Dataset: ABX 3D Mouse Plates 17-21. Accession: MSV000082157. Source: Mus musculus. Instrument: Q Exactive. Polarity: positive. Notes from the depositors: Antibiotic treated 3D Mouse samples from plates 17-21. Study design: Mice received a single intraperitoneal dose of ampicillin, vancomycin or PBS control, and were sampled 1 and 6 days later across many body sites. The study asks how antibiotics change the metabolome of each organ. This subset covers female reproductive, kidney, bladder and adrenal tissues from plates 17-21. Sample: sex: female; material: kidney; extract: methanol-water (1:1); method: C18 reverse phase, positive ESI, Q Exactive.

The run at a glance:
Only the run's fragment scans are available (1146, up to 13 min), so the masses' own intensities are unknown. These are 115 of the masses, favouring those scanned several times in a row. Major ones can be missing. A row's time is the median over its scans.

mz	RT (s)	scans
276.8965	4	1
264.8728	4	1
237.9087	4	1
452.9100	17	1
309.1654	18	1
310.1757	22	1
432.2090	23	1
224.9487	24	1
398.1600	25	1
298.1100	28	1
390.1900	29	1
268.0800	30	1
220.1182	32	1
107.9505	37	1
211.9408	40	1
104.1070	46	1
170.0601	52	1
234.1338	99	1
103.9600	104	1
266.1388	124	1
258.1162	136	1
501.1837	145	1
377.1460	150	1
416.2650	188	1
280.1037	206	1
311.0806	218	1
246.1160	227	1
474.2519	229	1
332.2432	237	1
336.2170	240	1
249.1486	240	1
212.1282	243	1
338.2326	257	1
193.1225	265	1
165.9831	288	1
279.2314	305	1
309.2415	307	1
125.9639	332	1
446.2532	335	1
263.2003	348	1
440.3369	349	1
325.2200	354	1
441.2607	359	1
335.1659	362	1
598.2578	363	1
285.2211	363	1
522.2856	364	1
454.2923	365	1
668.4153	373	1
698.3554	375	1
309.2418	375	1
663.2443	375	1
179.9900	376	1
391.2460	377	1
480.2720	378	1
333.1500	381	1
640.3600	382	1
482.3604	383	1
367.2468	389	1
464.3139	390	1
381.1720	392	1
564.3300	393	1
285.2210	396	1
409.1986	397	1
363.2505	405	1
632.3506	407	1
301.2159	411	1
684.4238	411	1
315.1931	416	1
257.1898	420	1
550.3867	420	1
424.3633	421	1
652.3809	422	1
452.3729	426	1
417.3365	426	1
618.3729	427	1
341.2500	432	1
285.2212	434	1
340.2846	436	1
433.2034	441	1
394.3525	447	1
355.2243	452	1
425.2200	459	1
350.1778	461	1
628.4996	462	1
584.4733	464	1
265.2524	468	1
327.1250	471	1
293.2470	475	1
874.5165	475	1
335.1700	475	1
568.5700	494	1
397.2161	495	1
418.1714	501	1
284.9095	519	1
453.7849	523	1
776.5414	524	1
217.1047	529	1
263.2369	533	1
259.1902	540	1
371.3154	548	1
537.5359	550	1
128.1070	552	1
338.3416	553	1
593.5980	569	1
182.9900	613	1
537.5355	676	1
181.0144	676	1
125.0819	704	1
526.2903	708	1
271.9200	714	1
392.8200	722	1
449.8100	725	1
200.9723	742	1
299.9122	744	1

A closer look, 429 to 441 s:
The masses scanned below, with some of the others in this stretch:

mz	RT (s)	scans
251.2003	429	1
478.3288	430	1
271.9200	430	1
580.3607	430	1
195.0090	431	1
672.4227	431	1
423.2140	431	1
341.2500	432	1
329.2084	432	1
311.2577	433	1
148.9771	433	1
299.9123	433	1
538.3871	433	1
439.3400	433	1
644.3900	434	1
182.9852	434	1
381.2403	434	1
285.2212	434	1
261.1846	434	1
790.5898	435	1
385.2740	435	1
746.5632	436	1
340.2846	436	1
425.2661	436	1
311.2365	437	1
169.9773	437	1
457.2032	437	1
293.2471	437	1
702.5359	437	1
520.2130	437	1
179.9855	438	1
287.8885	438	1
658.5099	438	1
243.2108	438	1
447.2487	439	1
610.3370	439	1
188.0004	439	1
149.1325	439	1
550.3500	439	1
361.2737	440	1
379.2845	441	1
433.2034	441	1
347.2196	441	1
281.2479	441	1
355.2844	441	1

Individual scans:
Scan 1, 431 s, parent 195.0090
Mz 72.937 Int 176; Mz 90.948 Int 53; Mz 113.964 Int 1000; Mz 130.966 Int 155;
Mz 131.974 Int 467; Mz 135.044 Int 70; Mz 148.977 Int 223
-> Reads as inorganic or metal-containing ion.

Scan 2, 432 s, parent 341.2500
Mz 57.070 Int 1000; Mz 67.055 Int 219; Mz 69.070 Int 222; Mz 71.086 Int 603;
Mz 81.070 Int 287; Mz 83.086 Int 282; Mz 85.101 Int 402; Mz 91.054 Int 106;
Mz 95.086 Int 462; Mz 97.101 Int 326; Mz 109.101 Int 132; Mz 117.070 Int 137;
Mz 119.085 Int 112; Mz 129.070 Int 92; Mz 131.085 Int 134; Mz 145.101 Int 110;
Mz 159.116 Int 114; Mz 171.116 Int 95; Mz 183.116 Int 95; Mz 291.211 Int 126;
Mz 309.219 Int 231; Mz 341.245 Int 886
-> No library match. No confident formula. Small ions: 131.085 C10H11+, 129.070 C10H9+, 119.085 C9H11+, 117.070 C9H9+, 109.101 C8H13+, 97.101 C7H13+, 95.086 C7H11+, 91.054 C7H7+, 85.101 C6H13+, 83.086 C6H11+, 81.070 C6H9+, 71.086 C5H11+, 69.070 C5H9+, 67.055 C5H7+, 57.070 C4H9+.

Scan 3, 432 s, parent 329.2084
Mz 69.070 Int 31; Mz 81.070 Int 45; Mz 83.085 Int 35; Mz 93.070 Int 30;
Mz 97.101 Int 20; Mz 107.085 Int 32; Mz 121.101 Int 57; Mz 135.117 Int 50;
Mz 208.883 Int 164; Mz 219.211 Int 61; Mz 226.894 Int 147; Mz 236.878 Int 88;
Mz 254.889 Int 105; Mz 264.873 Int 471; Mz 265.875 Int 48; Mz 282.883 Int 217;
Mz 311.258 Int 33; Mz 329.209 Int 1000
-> Best ion formula, uncertain: C19H30NaO3+. This scan alone may not settle the call. Some main peaks are unassigned, so the spectrum may be mixed.

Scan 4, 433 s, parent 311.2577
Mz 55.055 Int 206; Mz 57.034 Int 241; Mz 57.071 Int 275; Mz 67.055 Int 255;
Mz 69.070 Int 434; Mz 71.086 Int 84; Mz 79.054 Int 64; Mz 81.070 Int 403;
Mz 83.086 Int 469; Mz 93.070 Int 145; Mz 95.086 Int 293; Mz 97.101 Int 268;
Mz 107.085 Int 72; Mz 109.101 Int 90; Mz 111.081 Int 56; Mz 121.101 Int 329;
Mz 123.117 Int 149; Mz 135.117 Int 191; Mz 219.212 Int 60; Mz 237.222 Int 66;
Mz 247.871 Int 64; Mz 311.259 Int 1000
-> C19H35O3+; most likely C19H36O4 as [M+H-H2O]+. No structure assigned. Class: Glycerolipids.
Peaks: 55.055: C4H7+; 57.034: C3H5O+; 57.071: C4H9+; 67.055: C5H7+; 69.070: C5H9+; 71.086: C5H11+; 79.054: C6H7+; 81.070: C6H9+; 83.086: C6H11+; 93.070: C7H9+; 95.086: C7H11+; 97.101: C7H13+; 107.085: C8H11+; 109.101: C8H13+; 111.081: C7H11O+; 121.101: C9H13+ (C10H22O3 lost); 123.117: C9H15+ (C10H20O3 lost); 135.117: C10H15+ (C9H20O3 lost); 219.212: C16H27+ (C3H8O3 lost); 237.222: C16H29O+ (C3H6O2 lost); 311.259: C19H35O3+ (precursor)

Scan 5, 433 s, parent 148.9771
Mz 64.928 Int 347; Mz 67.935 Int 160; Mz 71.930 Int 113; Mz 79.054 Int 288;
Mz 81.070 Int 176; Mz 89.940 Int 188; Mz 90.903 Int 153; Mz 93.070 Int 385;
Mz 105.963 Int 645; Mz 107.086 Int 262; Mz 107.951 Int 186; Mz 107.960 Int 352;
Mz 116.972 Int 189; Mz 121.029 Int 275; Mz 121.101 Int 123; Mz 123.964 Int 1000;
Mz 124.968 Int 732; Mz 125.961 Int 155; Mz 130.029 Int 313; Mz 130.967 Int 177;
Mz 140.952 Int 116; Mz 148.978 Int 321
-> Best ion formula, uncertain: C3H4ClFNaO2+. The call may need more than this one scan. Some main peaks are unassigned, so the spectrum may be mixed.

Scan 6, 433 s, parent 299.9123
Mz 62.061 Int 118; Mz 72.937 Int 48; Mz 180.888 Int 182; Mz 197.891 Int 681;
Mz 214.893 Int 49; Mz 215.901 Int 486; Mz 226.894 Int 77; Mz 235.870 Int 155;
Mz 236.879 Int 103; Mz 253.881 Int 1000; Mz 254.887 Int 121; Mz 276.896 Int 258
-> Reads as inorganic or metal-containing ion.

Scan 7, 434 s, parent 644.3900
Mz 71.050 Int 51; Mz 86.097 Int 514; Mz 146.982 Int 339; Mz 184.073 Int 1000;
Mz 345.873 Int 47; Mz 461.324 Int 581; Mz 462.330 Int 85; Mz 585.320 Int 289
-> Best ion formula, uncertain: C31H60NNaO9P+.
Peaks: 71.050: C4H7O+; 86.097: C5H12N+; 146.982: C2H5NaO4P+

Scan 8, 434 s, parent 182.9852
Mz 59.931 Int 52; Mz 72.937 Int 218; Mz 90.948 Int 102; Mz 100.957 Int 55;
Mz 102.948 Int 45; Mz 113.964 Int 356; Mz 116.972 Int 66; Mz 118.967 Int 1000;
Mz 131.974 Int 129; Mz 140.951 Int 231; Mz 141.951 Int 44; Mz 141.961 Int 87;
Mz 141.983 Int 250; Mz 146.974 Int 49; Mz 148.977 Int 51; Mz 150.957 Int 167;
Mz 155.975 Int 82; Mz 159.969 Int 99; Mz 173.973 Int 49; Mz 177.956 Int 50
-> Reads as inorganic or metal-containing ion.

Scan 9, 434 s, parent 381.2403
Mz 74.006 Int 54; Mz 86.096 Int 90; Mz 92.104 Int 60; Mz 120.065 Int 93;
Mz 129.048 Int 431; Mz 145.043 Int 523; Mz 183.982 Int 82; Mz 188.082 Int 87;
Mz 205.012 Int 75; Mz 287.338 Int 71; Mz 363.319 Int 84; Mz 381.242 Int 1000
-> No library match. Formula candidates: C17H37N2O5S+ 0.10. Small ions: 120.065 C4H10NO3+, 86.096 C5H12N+. Often a marker: 86.096 (leucine or isoleucine immonium); isomers are possible.

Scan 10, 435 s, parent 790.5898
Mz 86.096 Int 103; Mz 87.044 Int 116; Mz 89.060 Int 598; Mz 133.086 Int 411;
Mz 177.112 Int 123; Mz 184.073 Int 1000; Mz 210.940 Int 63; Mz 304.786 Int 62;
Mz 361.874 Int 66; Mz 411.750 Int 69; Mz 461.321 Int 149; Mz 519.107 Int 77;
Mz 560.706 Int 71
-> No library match. No confident formula. Small ions: 133.086 C6H13O3+, 89.060 C4H9O2+, 87.044 C4H7O2+, 86.096 C5H12N+. Often a marker: 133.086 (polyethylene glycol unit), 89.060 (polyethylene glycol unit); isomers are possible.

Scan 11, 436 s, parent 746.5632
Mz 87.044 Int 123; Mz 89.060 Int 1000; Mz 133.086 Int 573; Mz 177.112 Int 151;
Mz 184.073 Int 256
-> Best ion formula, uncertain: C37H80NO13+. Class: Organooxygen compounds.
Peaks: 87.044: C4H7O2+; 89.060: C4H9O2+; 133.086: C6H13O3+; 177.112: C8H17O4+
Candidates for C37H76O13 [M+NH4]+, with the chance of each: CCCCCCCCCCCCCOCCOCCOCCOCCOCCOCCOCCOCCOCCOCCOCCOCCO, p=16%; CCCCCCCCCCCC(C)OCCOCCOCCOCCOCCOCCOCCOCCOCCOCCOCCOCCO (in silico), p=6%; not listed, p=78%

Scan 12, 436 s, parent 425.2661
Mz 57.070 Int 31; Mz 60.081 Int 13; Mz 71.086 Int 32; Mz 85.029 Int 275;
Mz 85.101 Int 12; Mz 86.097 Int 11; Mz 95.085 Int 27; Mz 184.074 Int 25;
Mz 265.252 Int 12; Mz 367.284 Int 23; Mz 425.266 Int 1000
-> Best ion formula, uncertain: C20H42O7P+. Another ion of the same compound would help confirm this.
Peaks: 57.070: C4H9+; 71.086: C5H11+; 85.029: C4H5O2+; 85.101: C6H13+; 95.085: C7H11+; 265.252: C18H33O+; 425.266: C20H42O7P+ (precursor)

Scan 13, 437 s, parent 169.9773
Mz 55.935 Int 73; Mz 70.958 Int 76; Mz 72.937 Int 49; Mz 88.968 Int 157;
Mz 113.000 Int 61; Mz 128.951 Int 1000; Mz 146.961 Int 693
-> Reads as inorganic or metal-containing ion.

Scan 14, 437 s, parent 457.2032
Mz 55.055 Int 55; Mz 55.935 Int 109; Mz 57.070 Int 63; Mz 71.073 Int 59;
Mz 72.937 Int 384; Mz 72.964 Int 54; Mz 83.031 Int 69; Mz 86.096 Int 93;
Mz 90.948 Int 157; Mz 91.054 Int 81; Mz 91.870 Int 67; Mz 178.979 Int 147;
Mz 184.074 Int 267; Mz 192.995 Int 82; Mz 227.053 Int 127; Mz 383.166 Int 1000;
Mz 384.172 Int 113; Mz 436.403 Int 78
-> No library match. No confident formula. Small ions: 91.054 C7H7+, 86.096 C5H12N+, 57.070 C4H9+, 55.055 C4H7+.

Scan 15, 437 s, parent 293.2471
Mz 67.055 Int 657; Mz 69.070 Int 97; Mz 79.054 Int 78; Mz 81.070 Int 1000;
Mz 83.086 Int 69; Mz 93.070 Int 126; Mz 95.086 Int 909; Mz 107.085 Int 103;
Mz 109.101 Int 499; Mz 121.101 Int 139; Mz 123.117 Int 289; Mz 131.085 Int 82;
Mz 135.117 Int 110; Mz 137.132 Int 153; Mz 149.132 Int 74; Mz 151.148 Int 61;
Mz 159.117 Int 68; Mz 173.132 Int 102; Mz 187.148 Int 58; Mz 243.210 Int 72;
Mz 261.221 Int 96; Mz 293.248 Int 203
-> Appears at about the same time as scan 4, and together they fit one molecule, C19H36O4, as [M+H-H2O]+ there and [M+H-2H2O]+ here. Without that clue: A weak lead: FA 18:3 methyl ester, C19H32O2, [M+H]+.
Peaks: 67.055: C5H7+; 69.070: C5H9+; 79.054: C6H7+; 81.070: C6H9+; 83.086: C6H11+; 93.070: C7H9+; 95.086: C7H11+ (C12H22O2 lost); 107.085: C8H11+ (C11H22O2 lost); 109.101: C8H13+ (C11H20O2 lost); 121.101: C9H13+ (C10H20O2 lost); 123.117: C9H15+ (C10H18O2 lost); 131.085: C10H11+; 135.117: C10H15+ (C9H18O2 lost); 137.132: C10H17+ (C9H16O2 lost); 149.132: C11H17+ (C8H16O2 lost); 151.148: C11H19+ (C8H14O2 lost); 159.117: C12H15+; 243.210: C18H27+; 261.221: C18H29O+ (CH4O lost); 293.248: C19H33O2+ (precursor)

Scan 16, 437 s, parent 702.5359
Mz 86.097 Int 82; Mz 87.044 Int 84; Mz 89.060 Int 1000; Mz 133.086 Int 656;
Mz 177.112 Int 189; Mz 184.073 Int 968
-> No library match. No confident formula. Small ions: 133.086 C6H13O3+, 89.060 C4H9O2+, 87.044 C4H7O2+, 86.097 C5H12N+. Often a marker: 133.086 (polyethylene glycol unit), 89.060 (polyethylene glycol unit); isomers are possible.

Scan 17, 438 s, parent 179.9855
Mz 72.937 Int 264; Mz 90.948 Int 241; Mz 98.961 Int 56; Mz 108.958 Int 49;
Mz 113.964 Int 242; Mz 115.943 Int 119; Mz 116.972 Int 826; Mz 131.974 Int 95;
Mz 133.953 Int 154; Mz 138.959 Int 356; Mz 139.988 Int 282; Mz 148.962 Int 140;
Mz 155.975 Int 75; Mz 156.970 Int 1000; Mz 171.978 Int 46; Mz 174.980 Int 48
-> Probably not a sample metabolite as such: iron adduct ion, FeC5H6N3O+.

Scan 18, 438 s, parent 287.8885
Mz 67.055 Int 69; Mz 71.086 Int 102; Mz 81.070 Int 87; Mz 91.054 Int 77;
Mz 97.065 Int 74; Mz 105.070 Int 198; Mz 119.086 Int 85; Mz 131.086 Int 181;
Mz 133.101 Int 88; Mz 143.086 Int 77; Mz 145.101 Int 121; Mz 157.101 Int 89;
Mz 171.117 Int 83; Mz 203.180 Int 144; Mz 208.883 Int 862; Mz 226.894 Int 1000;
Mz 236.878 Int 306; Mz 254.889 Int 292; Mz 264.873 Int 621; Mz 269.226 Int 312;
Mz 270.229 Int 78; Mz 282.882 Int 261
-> Reads as inorganic or metal-containing ion. This scan alone may not settle the call.

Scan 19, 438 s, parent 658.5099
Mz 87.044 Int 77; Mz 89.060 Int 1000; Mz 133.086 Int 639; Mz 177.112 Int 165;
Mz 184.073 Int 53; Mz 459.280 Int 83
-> C33H72NO11+; most likely C33H68O11 as [M+NH4]+. No structure assigned. Class: Organooxygen compounds.
Peaks: 87.044: C4H7O2+; 89.060: C4H9O2+; 133.086: C6H13O3+; 177.112: C8H17O4+; 459.280: C20H43O11+ (C13H29N lost)
Candidates for C33H68O11 [M+NH4]+, with the chance of each: C13-Alcohol-10-ethoxylate, CCCCCCCCCCCCCOCCOCCOCCOCCOCCOCCOCCOCCOCCOCCO, p=23%; CCCCCCCCCCCC(C)OCCOCCOCCOCCOCCOCCOCCOCCOCCOCCO, p=20%; CC(C)CCCCCCCCCCOCCOCCOCCOCCOCCOCCOCCOCCOCCOCCO, p=5%; not listed, p=52%

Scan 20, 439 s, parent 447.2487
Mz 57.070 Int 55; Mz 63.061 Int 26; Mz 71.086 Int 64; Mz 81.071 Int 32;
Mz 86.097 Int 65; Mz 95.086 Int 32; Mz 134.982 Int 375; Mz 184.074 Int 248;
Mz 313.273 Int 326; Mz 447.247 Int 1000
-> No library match. No confident formula. Small ions: 95.086 C7H11+, 86.097 C5H12N+, 81.071 C6H9+, 71.086 C5H11+, 57.070 C4H9+.

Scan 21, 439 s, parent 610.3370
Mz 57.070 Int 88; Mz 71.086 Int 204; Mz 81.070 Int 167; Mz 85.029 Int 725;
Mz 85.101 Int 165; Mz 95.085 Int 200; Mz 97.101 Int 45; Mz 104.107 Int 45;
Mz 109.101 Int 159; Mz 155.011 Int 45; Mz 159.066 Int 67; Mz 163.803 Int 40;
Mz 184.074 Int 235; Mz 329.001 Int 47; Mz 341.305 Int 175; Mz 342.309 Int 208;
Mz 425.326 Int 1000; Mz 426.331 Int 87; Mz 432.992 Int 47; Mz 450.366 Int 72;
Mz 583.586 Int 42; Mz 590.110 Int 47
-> A weak lead: PS 22:1;O, C28H52NO11P, [M+H]+.
Peaks: 57.070: C4H9+; 71.086: C5H11+; 81.070: C6H9+; 85.029: C4H5O2+; 85.101: C6H13+; 95.085: C7H11+; 97.101: C7H13+; 104.107: C5H14NO+; 109.101: C8H13+; 155.011: C3H8O5P+; 159.066: C7H11O4+; 184.074: C5H15NO4P+; 341.305: C21H41O3+; 425.326: C25H45O5+ (C3H8NO6P lost)

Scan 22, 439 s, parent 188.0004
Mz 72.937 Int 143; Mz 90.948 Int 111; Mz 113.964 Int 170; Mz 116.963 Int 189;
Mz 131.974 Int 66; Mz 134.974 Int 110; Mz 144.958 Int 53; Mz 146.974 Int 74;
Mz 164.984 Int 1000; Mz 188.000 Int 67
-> Reads as inorganic or metal-containing ion.

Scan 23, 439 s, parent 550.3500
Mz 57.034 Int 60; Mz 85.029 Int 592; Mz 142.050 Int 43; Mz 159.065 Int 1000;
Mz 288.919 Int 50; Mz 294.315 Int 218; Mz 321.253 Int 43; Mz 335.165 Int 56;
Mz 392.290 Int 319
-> A weak lead: PE O-22:2;O, C27H52NO8P, [M+H]+.
Peaks: 57.034: C3H5O+; 85.029: C4H5O2+; 142.050: C6H8NO3+; 159.065: C7H11O4+; 294.315: C20H40N+

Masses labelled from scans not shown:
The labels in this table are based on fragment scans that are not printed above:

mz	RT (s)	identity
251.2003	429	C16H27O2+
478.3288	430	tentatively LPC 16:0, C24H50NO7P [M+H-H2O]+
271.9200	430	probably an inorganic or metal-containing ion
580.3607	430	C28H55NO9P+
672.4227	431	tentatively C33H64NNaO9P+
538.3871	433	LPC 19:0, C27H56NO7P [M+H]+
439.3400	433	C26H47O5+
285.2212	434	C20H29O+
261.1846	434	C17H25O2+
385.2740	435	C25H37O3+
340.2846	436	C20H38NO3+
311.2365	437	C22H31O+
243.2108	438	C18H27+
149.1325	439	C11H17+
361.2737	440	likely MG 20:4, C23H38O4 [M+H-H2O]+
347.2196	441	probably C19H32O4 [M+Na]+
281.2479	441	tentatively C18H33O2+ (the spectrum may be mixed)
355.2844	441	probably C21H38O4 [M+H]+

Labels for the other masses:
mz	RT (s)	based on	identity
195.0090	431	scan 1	probably an inorganic or metal-containing ion
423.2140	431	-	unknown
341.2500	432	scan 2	unknown
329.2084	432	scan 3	tentatively C19H30NaO3+ (the spectrum may be mixed)
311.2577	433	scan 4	probably C19H36O4 [M+H-H2O]+
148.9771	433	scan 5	tentatively C3H4ClFNaO2+ (the spectrum may be mixed)
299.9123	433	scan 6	probably an inorganic or metal-containing ion
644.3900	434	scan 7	tentatively C31H60NNaO9P+
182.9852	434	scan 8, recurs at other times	probably an inorganic or metal-containing ion (perhaps background, or a peak's tail)
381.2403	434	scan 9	unknown
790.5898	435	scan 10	unknown
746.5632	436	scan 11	tentatively C37H80NO13+
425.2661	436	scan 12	tentatively C20H42O7P+
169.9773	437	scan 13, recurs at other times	probably an inorganic or metal-containing ion (perhaps background, or a peak's tail)
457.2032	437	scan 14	unknown
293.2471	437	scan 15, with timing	tentatively FA 18:3 methyl ester, C19H32O2 [M+H]+, though it may just be [M+H-2H2O]+ of the molecule that gives 311.2577 (C19H36O4)
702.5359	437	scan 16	unknown
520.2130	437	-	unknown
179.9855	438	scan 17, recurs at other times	probably an iron adduct ion (perhaps background, or a peak's tail)
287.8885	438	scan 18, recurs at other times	probably an inorganic or metal-containing ion (perhaps background, or a peak's tail)
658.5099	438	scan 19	probably C33H68O11 [M+NH4]+
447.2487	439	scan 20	unknown
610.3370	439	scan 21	tentatively PS 22:1;O, C28H52NO11P [M+H]+
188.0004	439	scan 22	probably an inorganic or metal-containing ion
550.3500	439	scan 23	tentatively PE O-22:2;O, C27H52NO8P [M+H]+
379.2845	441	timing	probably [M+H]+ of the molecule that gives 361.2737 (likely MG 20:4)
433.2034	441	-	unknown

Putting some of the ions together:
- At 440 s, 2 masses probably come from one molecule, likely MG 20:4 (C23H38O4): 361.2737 [M+H-H2O]+ and 379.2845 [M+H]+.